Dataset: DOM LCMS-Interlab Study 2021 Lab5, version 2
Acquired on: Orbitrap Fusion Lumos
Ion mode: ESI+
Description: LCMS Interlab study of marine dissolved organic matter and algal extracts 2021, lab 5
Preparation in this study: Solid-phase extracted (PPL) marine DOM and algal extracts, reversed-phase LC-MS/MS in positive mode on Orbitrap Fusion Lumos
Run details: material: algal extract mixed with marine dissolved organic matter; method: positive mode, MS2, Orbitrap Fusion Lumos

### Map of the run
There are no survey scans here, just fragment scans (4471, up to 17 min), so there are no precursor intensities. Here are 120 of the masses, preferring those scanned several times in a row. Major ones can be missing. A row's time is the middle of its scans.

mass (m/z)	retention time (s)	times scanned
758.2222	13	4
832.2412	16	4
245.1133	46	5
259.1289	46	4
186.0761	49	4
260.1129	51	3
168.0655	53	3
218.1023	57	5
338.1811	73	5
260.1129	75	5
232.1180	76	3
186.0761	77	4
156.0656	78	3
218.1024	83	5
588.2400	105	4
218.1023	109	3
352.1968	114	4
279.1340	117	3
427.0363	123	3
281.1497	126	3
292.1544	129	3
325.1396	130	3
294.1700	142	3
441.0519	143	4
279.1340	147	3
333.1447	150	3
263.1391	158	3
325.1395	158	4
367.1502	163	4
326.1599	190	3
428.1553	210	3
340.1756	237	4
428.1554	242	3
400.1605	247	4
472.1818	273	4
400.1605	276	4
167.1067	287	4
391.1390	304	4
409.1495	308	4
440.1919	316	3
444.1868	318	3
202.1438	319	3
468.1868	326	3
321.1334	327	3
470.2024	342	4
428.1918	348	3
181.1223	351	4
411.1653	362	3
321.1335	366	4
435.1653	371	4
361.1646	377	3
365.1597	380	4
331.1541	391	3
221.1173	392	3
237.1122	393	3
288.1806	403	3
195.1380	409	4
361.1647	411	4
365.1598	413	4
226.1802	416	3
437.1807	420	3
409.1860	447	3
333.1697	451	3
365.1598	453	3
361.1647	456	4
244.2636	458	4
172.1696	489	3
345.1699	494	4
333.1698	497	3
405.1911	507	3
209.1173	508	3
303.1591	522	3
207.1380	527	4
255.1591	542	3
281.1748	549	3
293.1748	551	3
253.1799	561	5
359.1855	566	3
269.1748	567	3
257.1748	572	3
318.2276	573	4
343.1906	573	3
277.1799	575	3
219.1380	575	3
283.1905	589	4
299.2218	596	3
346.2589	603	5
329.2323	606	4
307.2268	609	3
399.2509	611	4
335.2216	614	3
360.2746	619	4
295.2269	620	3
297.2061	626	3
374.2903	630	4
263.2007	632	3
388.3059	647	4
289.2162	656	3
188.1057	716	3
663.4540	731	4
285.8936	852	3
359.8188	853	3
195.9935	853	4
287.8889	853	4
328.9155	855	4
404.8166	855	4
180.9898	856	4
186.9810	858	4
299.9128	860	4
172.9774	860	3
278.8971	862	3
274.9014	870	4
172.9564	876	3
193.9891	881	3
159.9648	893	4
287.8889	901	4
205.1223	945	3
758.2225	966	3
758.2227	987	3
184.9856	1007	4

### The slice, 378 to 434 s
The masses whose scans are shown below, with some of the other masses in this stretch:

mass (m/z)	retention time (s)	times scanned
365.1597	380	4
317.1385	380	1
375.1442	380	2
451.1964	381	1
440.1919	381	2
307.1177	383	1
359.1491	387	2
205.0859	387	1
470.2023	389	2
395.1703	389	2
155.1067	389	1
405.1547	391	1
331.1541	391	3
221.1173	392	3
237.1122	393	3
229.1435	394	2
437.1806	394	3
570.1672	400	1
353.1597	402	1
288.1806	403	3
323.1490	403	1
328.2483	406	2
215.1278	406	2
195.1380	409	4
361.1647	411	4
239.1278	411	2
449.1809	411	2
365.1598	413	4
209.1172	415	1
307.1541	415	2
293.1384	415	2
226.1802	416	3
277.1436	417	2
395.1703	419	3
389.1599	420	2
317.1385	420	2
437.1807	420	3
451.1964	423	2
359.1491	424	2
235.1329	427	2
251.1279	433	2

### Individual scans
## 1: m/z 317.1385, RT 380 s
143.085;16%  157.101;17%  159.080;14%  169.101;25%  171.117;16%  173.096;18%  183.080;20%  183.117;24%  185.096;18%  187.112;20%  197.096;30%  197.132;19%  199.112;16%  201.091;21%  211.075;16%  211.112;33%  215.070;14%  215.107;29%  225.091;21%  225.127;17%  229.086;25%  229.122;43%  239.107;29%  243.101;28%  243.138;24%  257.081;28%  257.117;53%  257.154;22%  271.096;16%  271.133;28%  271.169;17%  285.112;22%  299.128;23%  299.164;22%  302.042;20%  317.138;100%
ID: The ion is C18H21O5+. Confidence 1.00.
Annotated peaks:
- m/z 143.085 C11H11+
- m/z 157.101 C12H13+
- m/z 159.080 C11H11O+
- m/z 169.101 C13H13+
- m/z 171.117 C13H15+
- m/z 173.096 C12H13O+
- m/z 183.080 C13H11O+
- m/z 183.117 C14H15+
- m/z 185.096 C13H13O+
- m/z 187.112 C13H15O+
- m/z 197.096 C14H13O+
- m/z 197.132 C15H17+
- m/z 199.112 C14H15O+
- m/z 201.091 C13H13O2+
- m/z 211.075 C14H11O2+
- m/z 211.112 C15H15O+
- m/z 215.070 C13H11O3+
- m/z 215.107 C14H15O2+
- m/z 225.091 C15H13O2+
- m/z 225.127 C16H17O+
- m/z 229.086 C14H13O3+
- m/z 229.122 C15H17O2+
- m/z 239.107 C16H15O2+
- m/z 243.101 C15H15O3+
- m/z 243.138 C16H19O2+
- m/z 257.081 C15H13O4+
- m/z 257.117 C16H17O3+
- m/z 271.096 C16H15O4+
- m/z 271.133 C17H19O3+
- m/z 285.112 C17H17O4+
- m/z 299.128 C18H19O4+
- m/z 317.138 C18H21O5+ precursor

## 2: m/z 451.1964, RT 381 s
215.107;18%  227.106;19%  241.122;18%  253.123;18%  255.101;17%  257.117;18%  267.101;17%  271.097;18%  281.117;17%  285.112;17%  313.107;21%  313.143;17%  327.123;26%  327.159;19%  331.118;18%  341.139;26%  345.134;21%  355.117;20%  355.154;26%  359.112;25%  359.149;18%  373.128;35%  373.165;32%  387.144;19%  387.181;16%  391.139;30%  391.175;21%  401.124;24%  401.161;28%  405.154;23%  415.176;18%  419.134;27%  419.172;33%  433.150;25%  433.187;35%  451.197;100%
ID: The ion is C23H31O9+. Confidence 0.98.
Annotated peaks:
- m/z 215.107 C14H15O2+
- m/z 227.106 C15H15O2+
- m/z 241.122 C16H17O2+
- m/z 253.123 C17H17O2+
- m/z 255.101 C16H15O3+
- m/z 257.117 C16H17O3+
- m/z 271.097 C16H15O4+
- m/z 285.112 C17H17O4+
- m/z 313.143 C19H21O4+
- m/z 327.159 C20H23O4+
- m/z 331.118 C18H19O6+
- m/z 341.139 C20H21O5+
- m/z 345.134 C19H21O6+
- m/z 355.117 C20H19O6+
- m/z 355.154 C21H23O5+
- m/z 359.149 C20H23O6+
- m/z 373.128 C20H21O7+
- m/z 373.165 C21H25O6+
- m/z 387.144 C21H23O7+
- m/z 391.139 C20H23O8+
- m/z 391.175 C21H27O7+
- m/z 405.154 C21H25O8+
- m/z 451.197 C23H31O9+ precursor

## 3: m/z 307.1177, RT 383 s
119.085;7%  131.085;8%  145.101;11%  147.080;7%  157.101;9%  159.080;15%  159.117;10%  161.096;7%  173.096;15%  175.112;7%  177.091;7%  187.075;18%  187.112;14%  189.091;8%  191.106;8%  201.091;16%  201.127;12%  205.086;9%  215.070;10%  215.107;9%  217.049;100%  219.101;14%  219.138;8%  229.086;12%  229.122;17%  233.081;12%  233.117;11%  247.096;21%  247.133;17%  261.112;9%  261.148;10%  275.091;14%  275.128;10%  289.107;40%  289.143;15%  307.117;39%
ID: The ion is C16H19O6+. Confidence 1.00.
Annotated peaks:
- m/z 119.085 C9H11+
- m/z 131.085 C10H11+
- m/z 145.101 C11H13+
- m/z 147.080 C10H11O+
- m/z 157.101 C12H13+
- m/z 159.080 C11H11O+
- m/z 159.117 C12H15+
- m/z 161.096 C11H13O+
- m/z 173.096 C12H13O+
- m/z 175.112 C12H15O+
- m/z 177.091 C11H13O2+
- m/z 187.075 C12H11O2+
- m/z 187.112 C13H15O+
- m/z 189.091 C12H13O2+
- m/z 191.106 C12H15O2+
- m/z 201.091 C13H13O2+
- m/z 201.127 C14H17O+
- m/z 205.086 C12H13O3+
- m/z 215.070 C13H11O3+
- m/z 215.107 C14H15O2+
- m/z 217.049 C12H9O4+
- m/z 219.101 C13H15O3+
- m/z 219.138 C14H19O2+
- m/z 229.086 C14H13O3+
- m/z 229.122 C15H17O2+
- m/z 233.081 C13H13O4+
- m/z 233.117 C14H17O3+
- m/z 247.096 C14H15O4+
- m/z 261.112 C15H17O4+
- m/z 275.091 C15H15O5+
- m/z 289.107 C16H17O5+
- m/z 307.117 C16H19O6+ precursor

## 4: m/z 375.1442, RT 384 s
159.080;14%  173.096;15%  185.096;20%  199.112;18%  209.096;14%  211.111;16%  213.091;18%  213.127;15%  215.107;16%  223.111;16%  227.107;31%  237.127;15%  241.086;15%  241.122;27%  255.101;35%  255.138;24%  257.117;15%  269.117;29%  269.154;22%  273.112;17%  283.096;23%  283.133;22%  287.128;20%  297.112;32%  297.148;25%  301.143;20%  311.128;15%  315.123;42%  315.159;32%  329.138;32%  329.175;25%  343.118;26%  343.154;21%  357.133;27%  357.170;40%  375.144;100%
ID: The ion is C20H23O7+. Confidence 1.00.
Annotated peaks:
- m/z 159.080 C11H11O+
- m/z 173.096 C12H13O+
- m/z 185.096 C13H13O+
- m/z 199.112 C14H15O+
- m/z 209.096 C15H13O+
- m/z 211.111 C15H15O+
- m/z 213.091 C14H13O2+
- m/z 213.127 C15H17O+
- m/z 215.107 C14H15O2+
- m/z 223.111 C16H15O+
- m/z 227.107 C15H15O2+
- m/z 237.127 C17H17O+
- m/z 241.086 C15H13O3+
- m/z 241.122 C16H17O2+
- m/z 255.101 C16H15O3+
- m/z 255.138 C17H19O2+
- m/z 257.117 C16H17O3+
- m/z 269.117 C17H17O3+
- m/z 269.154 C18H21O2+
- m/z 273.112 C16H17O4+
- m/z 283.096 C17H15O4+
- m/z 283.133 C18H19O3+
- m/z 287.128 C17H19O4+
- m/z 297.112 C18H17O4+
- m/z 297.148 C19H21O3+
- m/z 301.143 C18H21O4+
- m/z 311.128 C19H19O4+
- m/z 315.123 C18H19O5+
- m/z 329.138 C19H21O5+
- m/z 357.133 C20H21O6+
- m/z 375.144 C20H23O7+ precursor

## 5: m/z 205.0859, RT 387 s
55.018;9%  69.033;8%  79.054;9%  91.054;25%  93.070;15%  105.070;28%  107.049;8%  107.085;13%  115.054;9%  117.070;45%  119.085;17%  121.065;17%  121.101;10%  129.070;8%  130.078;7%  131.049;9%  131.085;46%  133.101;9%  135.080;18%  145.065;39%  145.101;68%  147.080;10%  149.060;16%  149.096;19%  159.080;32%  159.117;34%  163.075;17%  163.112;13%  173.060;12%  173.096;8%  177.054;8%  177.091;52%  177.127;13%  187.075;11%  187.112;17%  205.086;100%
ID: The ion is C12H13O3+. Confidence 1.00.
Annotated peaks:
- m/z 55.018 C3H3O+
- m/z 69.033 C4H5O+
- m/z 79.054 C6H7+
- m/z 91.054 C7H7+
- m/z 93.070 C7H9+
- m/z 105.070 C8H9+
- m/z 107.049 C7H7O+
- m/z 107.085 C8H11+
- m/z 115.054 C9H7+
- m/z 117.070 C9H9+
- m/z 119.085 C9H11+
- m/z 121.065 C8H9O+
- m/z 121.101 C9H13+
- m/z 129.070 C10H9+
- m/z 130.078 C10H10+•
- m/z 131.049 C9H7O+
- m/z 131.085 C10H11+
- m/z 133.101 C10H13+
- m/z 135.080 C9H11O+
- m/z 145.065 C10H9O+
- m/z 147.080 C10H11O+
- m/z 149.060 C9H9O2+
- m/z 149.096 C10H13O+
- m/z 159.080 C11H11O+
- m/z 163.075 C10H11O2+
- m/z 173.060 C11H9O2+
- m/z 177.054 C10H9O3+
- m/z 177.091 C11H13O2+
- m/z 187.075 C12H11O2+
- m/z 205.086 C12H13O3+ precursor

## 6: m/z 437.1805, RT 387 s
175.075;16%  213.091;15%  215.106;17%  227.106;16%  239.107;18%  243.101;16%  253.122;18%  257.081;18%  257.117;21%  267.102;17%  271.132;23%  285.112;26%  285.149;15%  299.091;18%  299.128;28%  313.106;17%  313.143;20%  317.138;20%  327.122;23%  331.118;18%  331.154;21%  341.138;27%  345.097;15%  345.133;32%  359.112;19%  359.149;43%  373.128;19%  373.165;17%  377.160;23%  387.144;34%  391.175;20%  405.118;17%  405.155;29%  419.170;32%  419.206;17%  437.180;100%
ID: Ion C22H29O9+, likely [M+H]+ of C22H28O9; structure open. Confidence 0.89.
Annotated peaks:
- m/z 175.075 C11H11O2+
- m/z 213.091 C14H13O2+
- m/z 215.106 C14H15O2+
- m/z 227.106 C15H15O2+
- m/z 239.107 C16H15O2+
- m/z 243.101 C15H15O3+
- m/z 253.122 C17H17O2+
- m/z 257.081 C15H13O4+
- m/z 257.117 C16H17O3+
- m/z 271.132 C17H19O3+
- m/z 285.112 C17H17O4+
- m/z 285.149 C18H21O3+
- m/z 299.128 C18H19O4+
- m/z 313.143 C19H21O4+
- m/z 317.138 C18H21O5+
- m/z 327.122 C19H19O5+
- m/z 331.118 C18H19O6+
- m/z 331.154 C19H23O5+
- m/z 341.138 C20H21O5+
- m/z 345.133 C19H21O6+
- m/z 359.112 C19H19O7+
- m/z 359.149 C20H23O6+
- m/z 373.128 C20H21O7+
- m/z 373.165 C21H25O6+
- m/z 387.144 C21H23O7+
- m/z 391.175 C21H27O7+
- m/z 419.170 C22H27O8+
- m/z 437.180 C22H29O9+ precursor

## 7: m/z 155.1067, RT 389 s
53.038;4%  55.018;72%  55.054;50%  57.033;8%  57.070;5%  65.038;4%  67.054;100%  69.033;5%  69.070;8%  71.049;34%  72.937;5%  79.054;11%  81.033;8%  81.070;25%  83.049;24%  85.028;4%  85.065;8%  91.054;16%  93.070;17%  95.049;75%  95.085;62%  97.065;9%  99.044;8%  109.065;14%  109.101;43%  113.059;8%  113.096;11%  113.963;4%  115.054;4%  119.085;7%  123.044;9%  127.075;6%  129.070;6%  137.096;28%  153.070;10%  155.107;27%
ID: The ion is C9H15O2+. Confidence 1.00.
Annotated peaks:
- m/z 53.038 C4H5+
- m/z 55.018 C3H3O+
- m/z 55.054 C4H7+
- m/z 57.033 C3H5O+
- m/z 57.070 C4H9+
- m/z 65.038 C5H5+
- m/z 67.054 C5H7+
- m/z 69.033 C4H5O+
- m/z 69.070 C5H9+
- m/z 71.049 C4H7O+
- m/z 79.054 C6H7+
- m/z 81.033 C5H5O+
- m/z 81.070 C6H9+
- m/z 83.049 C5H7O+
- m/z 85.065 C5H9O+
- m/z 91.054 C7H7+
- m/z 93.070 C7H9+
- m/z 95.049 C6H7O+
- m/z 95.085 C7H11+
- m/z 97.065 C6H9O+
- m/z 99.044 C5H7O2+
- m/z 109.065 C7H9O+
- m/z 109.101 C8H13+
- m/z 113.059 C6H9O2+
- m/z 113.096 C7H13O+
- m/z 119.085 C9H11+
- m/z 127.075 C7H11O2+
- m/z 137.096 C9H13O+
- m/z 155.107 C9H15O2+ precursor

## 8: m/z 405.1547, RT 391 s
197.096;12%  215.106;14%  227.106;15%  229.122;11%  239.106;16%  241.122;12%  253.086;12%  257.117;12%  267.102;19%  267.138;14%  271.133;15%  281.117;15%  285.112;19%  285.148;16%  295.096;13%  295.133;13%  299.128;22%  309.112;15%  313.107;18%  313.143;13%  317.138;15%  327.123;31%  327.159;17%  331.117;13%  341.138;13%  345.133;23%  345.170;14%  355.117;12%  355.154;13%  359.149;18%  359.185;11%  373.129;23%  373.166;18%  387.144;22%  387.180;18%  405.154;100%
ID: The ion is C21H25O8+. Confidence 0.99.
Annotated peaks:
- m/z 197.096 C14H13O+
- m/z 215.106 C14H15O2+
- m/z 227.106 C15H15O2+
- m/z 229.122 C15H17O2+
- m/z 239.106 C16H15O2+
- m/z 241.122 C16H17O2+
- m/z 253.086 C16H13O3+
- m/z 257.117 C16H17O3+
- m/z 267.102 C17H15O3+
- m/z 267.138 C18H19O2+
- m/z 271.133 C17H19O3+
- m/z 281.117 C18H17O3+
- m/z 285.112 C17H17O4+
- m/z 285.148 C18H21O3+
- m/z 295.096 C18H15O4+
- m/z 295.133 C19H19O3+
- m/z 299.128 C18H19O4+
- m/z 309.112 C19H17O4+
- m/z 313.107 C18H17O5+
- m/z 313.143 C19H21O4+
- m/z 317.138 C18H21O5+
- m/z 327.123 C19H19O5+
- m/z 327.159 C20H23O4+
- m/z 331.117 C18H19O6+
- m/z 341.138 C20H21O5+
- m/z 345.133 C19H21O6+
- m/z 355.117 C20H19O6+
- m/z 359.149 C20H23O6+
- m/z 387.144 C21H23O7+
- m/z 405.154 C21H25O8+ precursor

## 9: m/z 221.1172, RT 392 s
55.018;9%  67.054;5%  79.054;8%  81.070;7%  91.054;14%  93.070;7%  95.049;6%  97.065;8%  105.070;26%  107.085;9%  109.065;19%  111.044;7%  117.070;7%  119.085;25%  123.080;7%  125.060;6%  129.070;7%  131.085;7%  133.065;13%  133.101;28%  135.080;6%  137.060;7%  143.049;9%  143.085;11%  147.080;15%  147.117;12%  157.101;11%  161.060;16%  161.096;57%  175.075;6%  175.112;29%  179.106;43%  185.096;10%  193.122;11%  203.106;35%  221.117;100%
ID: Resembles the [M+H-2H2O]+ spectrum of artemisinin (CC1CCC2C(C)C(=O)OC3OC4(C)CCC1C32OO4, m/z 247.1329); the precursor differs by -C2H2. That gives C13H17O3+. The link is tentative.
Annotated peaks:
- m/z 67.054 C5H7+
- m/z 79.054 C6H7+
- m/z 81.070 C6H9+
- m/z 91.054 C7H7+
- m/z 93.070 C7H9+
- m/z 95.049 C6H7O+
- m/z 97.065 C6H9O+
- m/z 105.070 C8H9+
- m/z 107.085 C8H11+
- m/z 109.065 C7H9O+
- m/z 117.070 C9H9+
- m/z 119.085 C9H11+
- m/z 123.080 C8H11O+
- m/z 125.060 C7H9O2+
- m/z 129.070 C10H9+
- m/z 131.085 C10H11+
- m/z 133.065 C9H9O+
- m/z 133.101 C10H13+
- m/z 135.080 C9H11O+
- m/z 143.085 C11H11+
- m/z 147.080 C10H11O+
- m/z 147.117 C11H15+
- m/z 157.101 C12H13+
- m/z 161.096 C11H13O+
- m/z 175.112 C12H15O+
- m/z 179.106 C11H15O2+
- m/z 185.096 C13H13O+
- m/z 193.122 C12H17O2+
- m/z 203.106 C13H15O2+
- m/z 221.117 C13H17O3+ precursor

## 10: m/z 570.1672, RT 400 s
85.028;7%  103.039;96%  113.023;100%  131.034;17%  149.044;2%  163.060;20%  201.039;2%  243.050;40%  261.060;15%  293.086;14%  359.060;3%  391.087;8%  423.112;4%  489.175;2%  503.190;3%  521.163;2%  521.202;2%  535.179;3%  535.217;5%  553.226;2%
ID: Ion C21H32NO17+, likely [M+NH4]+ of C21H28O17; structure open. Confidence 0.91.
Annotated peaks:
- m/z 85.028 C4H5O2+
- m/z 103.039 C4H7O3+
- m/z 113.023 C5H5O3+
- m/z 131.034 C5H7O4+
- m/z 163.060 C6H11O5+
- m/z 243.050 C10H11O7+
- m/z 261.060 C10H13O8+
- m/z 293.086 C11H17O9+
- m/z 391.087 C15H19O12+
- m/z 423.112 C16H23O13+

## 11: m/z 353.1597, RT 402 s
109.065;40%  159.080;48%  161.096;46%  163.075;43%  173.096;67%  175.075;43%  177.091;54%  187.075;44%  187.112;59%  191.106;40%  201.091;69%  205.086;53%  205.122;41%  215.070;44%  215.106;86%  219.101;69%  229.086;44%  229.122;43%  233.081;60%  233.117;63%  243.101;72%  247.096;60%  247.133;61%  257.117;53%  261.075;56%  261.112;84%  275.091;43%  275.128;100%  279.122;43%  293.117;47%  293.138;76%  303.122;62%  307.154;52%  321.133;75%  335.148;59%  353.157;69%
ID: Ion C18H25O7+, likely [M+H]+ of C18H24O7; structure open. Confidence 0.86.
Annotated peaks:
- m/z 109.065 C7H9O+
- m/z 159.080 C11H11O+
- m/z 161.096 C11H13O+
- m/z 163.075 C10H11O2+
- m/z 173.096 C12H13O+
- m/z 175.075 C11H11O2+
- m/z 177.091 C11H13O2+
- m/z 187.075 C12H11O2+
- m/z 187.112 C13H15O+
- m/z 191.106 C12H15O2+
- m/z 201.091 C13H13O2+
- m/z 205.086 C12H13O3+
- m/z 205.122 C13H17O2+
- m/z 215.106 C14H15O2+
- m/z 219.101 C13H15O3+
- m/z 229.122 C15H17O2+
- m/z 233.081 C13H13O4+
- m/z 233.117 C14H17O3+
- m/z 243.101 C15H15O3+
- m/z 247.096 C14H15O4+
- m/z 247.133 C15H19O3+
- m/z 257.117 C16H17O3+
- m/z 261.112 C15H17O4+
- m/z 275.091 C15H15O5+
- m/z 275.128 C16H19O4+
- m/z 279.122 C15H19O5+
- m/z 293.138 C16H21O5+
- m/z 303.122 C17H19O5+
- m/z 307.154 C17H23O5+
- m/z 321.133 C17H21O6+
- m/z 335.148 C18H23O6+
- m/z 353.157 C18H25O7+ precursor

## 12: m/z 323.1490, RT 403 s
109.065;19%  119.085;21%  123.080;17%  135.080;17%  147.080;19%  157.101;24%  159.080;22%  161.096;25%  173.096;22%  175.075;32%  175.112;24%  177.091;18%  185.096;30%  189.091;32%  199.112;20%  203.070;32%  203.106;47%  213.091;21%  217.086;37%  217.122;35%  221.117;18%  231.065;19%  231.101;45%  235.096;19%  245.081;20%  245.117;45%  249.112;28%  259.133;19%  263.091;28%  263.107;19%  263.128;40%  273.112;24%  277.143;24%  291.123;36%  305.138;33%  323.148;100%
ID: Ion C17H23O6+, likely [M+H]+ of C17H22O6; structure open. Confidence 0.87.
Annotated peaks:
- m/z 109.065 C7H9O+
- m/z 119.085 C9H11+
- m/z 123.080 C8H11O+
- m/z 135.080 C9H11O+
- m/z 147.080 C10H11O+
- m/z 157.101 C12H13+
- m/z 159.080 C11H11O+
- m/z 161.096 C11H13O+
- m/z 173.096 C12H13O+
- m/z 175.075 C11H11O2+
- m/z 175.112 C12H15O+
- m/z 177.091 C11H13O2+
- m/z 185.096 C13H13O+
- m/z 189.091 C12H13O2+
- m/z 199.112 C14H15O+
- m/z 203.070 C12H11O3+
- m/z 203.106 C13H15O2+
- m/z 213.091 C14H13O2+
- m/z 217.086 C13H13O3+
- m/z 217.122 C14H17O2+
- m/z 221.117 C13H17O3+
- m/z 231.101 C14H15O3+
- m/z 235.096 C13H15O4+
- m/z 245.081 C14H13O4+
- m/z 245.117 C15H17O3+
- m/z 249.112 C14H17O4+
- m/z 259.133 C16H19O3+
- m/z 263.091 C14H15O5+
- m/z 263.128 C15H19O4+
- m/z 273.112 C16H17O4+
- m/z 277.143 C16H21O4+
- m/z 291.123 C16H19O5+
- m/z 305.138 C17H21O5+
- m/z 323.148 C17H23O6+ precursor

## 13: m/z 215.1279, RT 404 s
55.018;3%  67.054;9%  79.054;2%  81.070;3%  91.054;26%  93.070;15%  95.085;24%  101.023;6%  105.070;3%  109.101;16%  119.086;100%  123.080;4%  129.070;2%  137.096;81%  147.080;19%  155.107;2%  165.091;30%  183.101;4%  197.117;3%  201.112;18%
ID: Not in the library, but it fragments like 10-Methoxy-10-oxodecanoic acid (COC(=O)CCCCCCCCC(=O)O) offset by -2.0157 = -H2. Likely C11H18O4, observed as [M+H]+. Likely change: two fewer hydrogens (one more ring or double bond). The link is tentative.
Annotated peaks:
- m/z 55.018 C3H3O+
- m/z 67.054 C5H7+
- m/z 79.054 C6H7+
- m/z 81.070 C6H9+
- m/z 91.054 C7H7+
- m/z 93.070 C7H9+
- m/z 95.085 C7H11+
- m/z 105.070 C8H9+
- m/z 109.101 C8H13+
- m/z 119.086 C9H11+
- m/z 129.070 C10H9+
- m/z 137.096 C9H13O+
- m/z 147.080 C10H11O+
- m/z 165.091 C10H13O2+
- m/z 183.101 C10H15O3+
- m/z 201.112 C10H17O4+

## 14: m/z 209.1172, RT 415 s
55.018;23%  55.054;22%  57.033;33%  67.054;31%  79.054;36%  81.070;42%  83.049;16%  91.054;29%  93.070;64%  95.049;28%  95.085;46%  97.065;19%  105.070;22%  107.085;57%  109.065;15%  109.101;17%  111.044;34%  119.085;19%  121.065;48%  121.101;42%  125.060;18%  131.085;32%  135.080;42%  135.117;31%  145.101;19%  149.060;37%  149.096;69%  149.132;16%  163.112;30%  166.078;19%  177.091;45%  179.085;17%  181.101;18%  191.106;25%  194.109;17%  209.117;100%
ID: The ion is C12H17O3+. This scan alone may not settle the call. Confidence 0.98.
Annotated peaks:
- m/z 55.018 C3H3O+
- m/z 55.054 C4H7+
- m/z 57.033 C3H5O+
- m/z 67.054 C5H7+
- m/z 79.054 C6H7+
- m/z 81.070 C6H9+
- m/z 83.049 C5H7O+
- m/z 91.054 C7H7+
- m/z 93.070 C7H9+
- m/z 95.049 C6H7O+
- m/z 95.085 C7H11+
- m/z 97.065 C6H9O+
- m/z 105.070 C8H9+
- m/z 107.085 C8H11+
- m/z 109.065 C7H9O+
- m/z 109.101 C8H13+
- m/z 111.044 C6H7O2+
- m/z 119.085 C9H11+
- m/z 121.065 C8H9O+
- m/z 121.101 C9H13+
- m/z 125.060 C7H9O2+
- m/z 131.085 C10H11+
- m/z 135.080 C9H11O+
- m/z 135.117 C10H15+
- m/z 145.101 C11H13+
- m/z 149.060 C9H9O2+
- m/z 149.096 C10H13O+
- m/z 163.112 C11H15O+
- m/z 177.091 C11H13O2+
- m/z 191.106 C12H15O2+
- m/z 209.117 C12H17O3+ precursor

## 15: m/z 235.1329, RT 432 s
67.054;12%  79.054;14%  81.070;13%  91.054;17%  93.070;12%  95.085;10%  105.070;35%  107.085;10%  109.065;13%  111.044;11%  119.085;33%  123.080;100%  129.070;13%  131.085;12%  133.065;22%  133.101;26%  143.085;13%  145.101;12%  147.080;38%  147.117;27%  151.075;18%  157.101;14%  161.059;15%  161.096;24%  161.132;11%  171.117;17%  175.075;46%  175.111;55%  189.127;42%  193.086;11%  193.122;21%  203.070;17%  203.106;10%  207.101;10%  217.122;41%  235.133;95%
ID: The ion is C14H19O3+. Confidence 1.00.
Annotated peaks:
- m/z 67.054 C5H7+
- m/z 79.054 C6H7+
- m/z 81.070 C6H9+
- m/z 91.054 C7H7+
- m/z 93.070 C7H9+
- m/z 95.085 C7H11+
- m/z 105.070 C8H9+
- m/z 107.085 C8H11+
- m/z 109.065 C7H9O+
- m/z 111.044 C6H7O2+
- m/z 119.085 C9H11+
- m/z 123.080 C8H11O+
- m/z 129.070 C10H9+
- m/z 131.085 C10H11+
- m/z 133.065 C9H9O+
- m/z 133.101 C10H13+
- m/z 143.085 C11H11+
- m/z 145.101 C11H13+
- m/z 147.080 C10H11O+
- m/z 147.117 C11H15+
- m/z 151.075 C9H11O2+
- m/z 157.101 C12H13+
- m/z 161.059 C10H9O2+
- m/z 161.096 C11H13O+
- m/z 161.132 C12H17+
- m/z 171.117 C13H15+
- m/z 175.075 C11H11O2+
- m/z 175.111 C12H15O+
- m/z 189.127 C13H17O+
- m/z 193.086 C11H13O3+
- m/z 193.122 C12H17O2+
- m/z 203.106 C13H15O2+
- m/z 207.101 C12H15O3+
- m/z 217.122 C14H17O2+
- m/z 235.133 C14H19O3+ precursor

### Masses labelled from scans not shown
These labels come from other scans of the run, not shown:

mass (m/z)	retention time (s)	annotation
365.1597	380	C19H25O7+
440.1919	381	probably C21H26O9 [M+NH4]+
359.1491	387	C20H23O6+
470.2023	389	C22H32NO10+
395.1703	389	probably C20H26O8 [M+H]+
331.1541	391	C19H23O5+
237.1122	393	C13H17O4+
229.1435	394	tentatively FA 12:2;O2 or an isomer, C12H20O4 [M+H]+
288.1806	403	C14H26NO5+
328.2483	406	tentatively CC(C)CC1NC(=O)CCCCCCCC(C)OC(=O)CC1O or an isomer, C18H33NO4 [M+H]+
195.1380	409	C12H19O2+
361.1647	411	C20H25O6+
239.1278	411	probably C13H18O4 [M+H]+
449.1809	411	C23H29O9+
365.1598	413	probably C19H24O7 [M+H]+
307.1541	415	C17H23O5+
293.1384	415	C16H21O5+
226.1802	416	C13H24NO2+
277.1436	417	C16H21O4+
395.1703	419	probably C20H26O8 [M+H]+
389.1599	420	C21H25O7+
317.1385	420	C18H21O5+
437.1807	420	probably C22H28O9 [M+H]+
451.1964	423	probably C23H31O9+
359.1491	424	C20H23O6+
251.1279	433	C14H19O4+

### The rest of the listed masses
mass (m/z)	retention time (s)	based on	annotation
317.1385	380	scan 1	C18H21O5+
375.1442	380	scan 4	C20H23O7+
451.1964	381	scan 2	C23H31O9+
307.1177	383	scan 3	C16H19O6+
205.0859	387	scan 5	C12H13O3+
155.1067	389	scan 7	C9H15O2+
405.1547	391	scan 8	C21H25O8+
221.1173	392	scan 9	C13H17O3+
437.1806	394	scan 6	probably C22H28O9 [M+H]+
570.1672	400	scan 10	probably C21H28O17 [M+NH4]+
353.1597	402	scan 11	probably C18H24O7 [M+H]+
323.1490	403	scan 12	probably C17H22O6 [M+H]+
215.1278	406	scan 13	probably C11H18O4 [M+H]+
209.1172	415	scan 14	probably C12H17O3+
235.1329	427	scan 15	C14H19O3+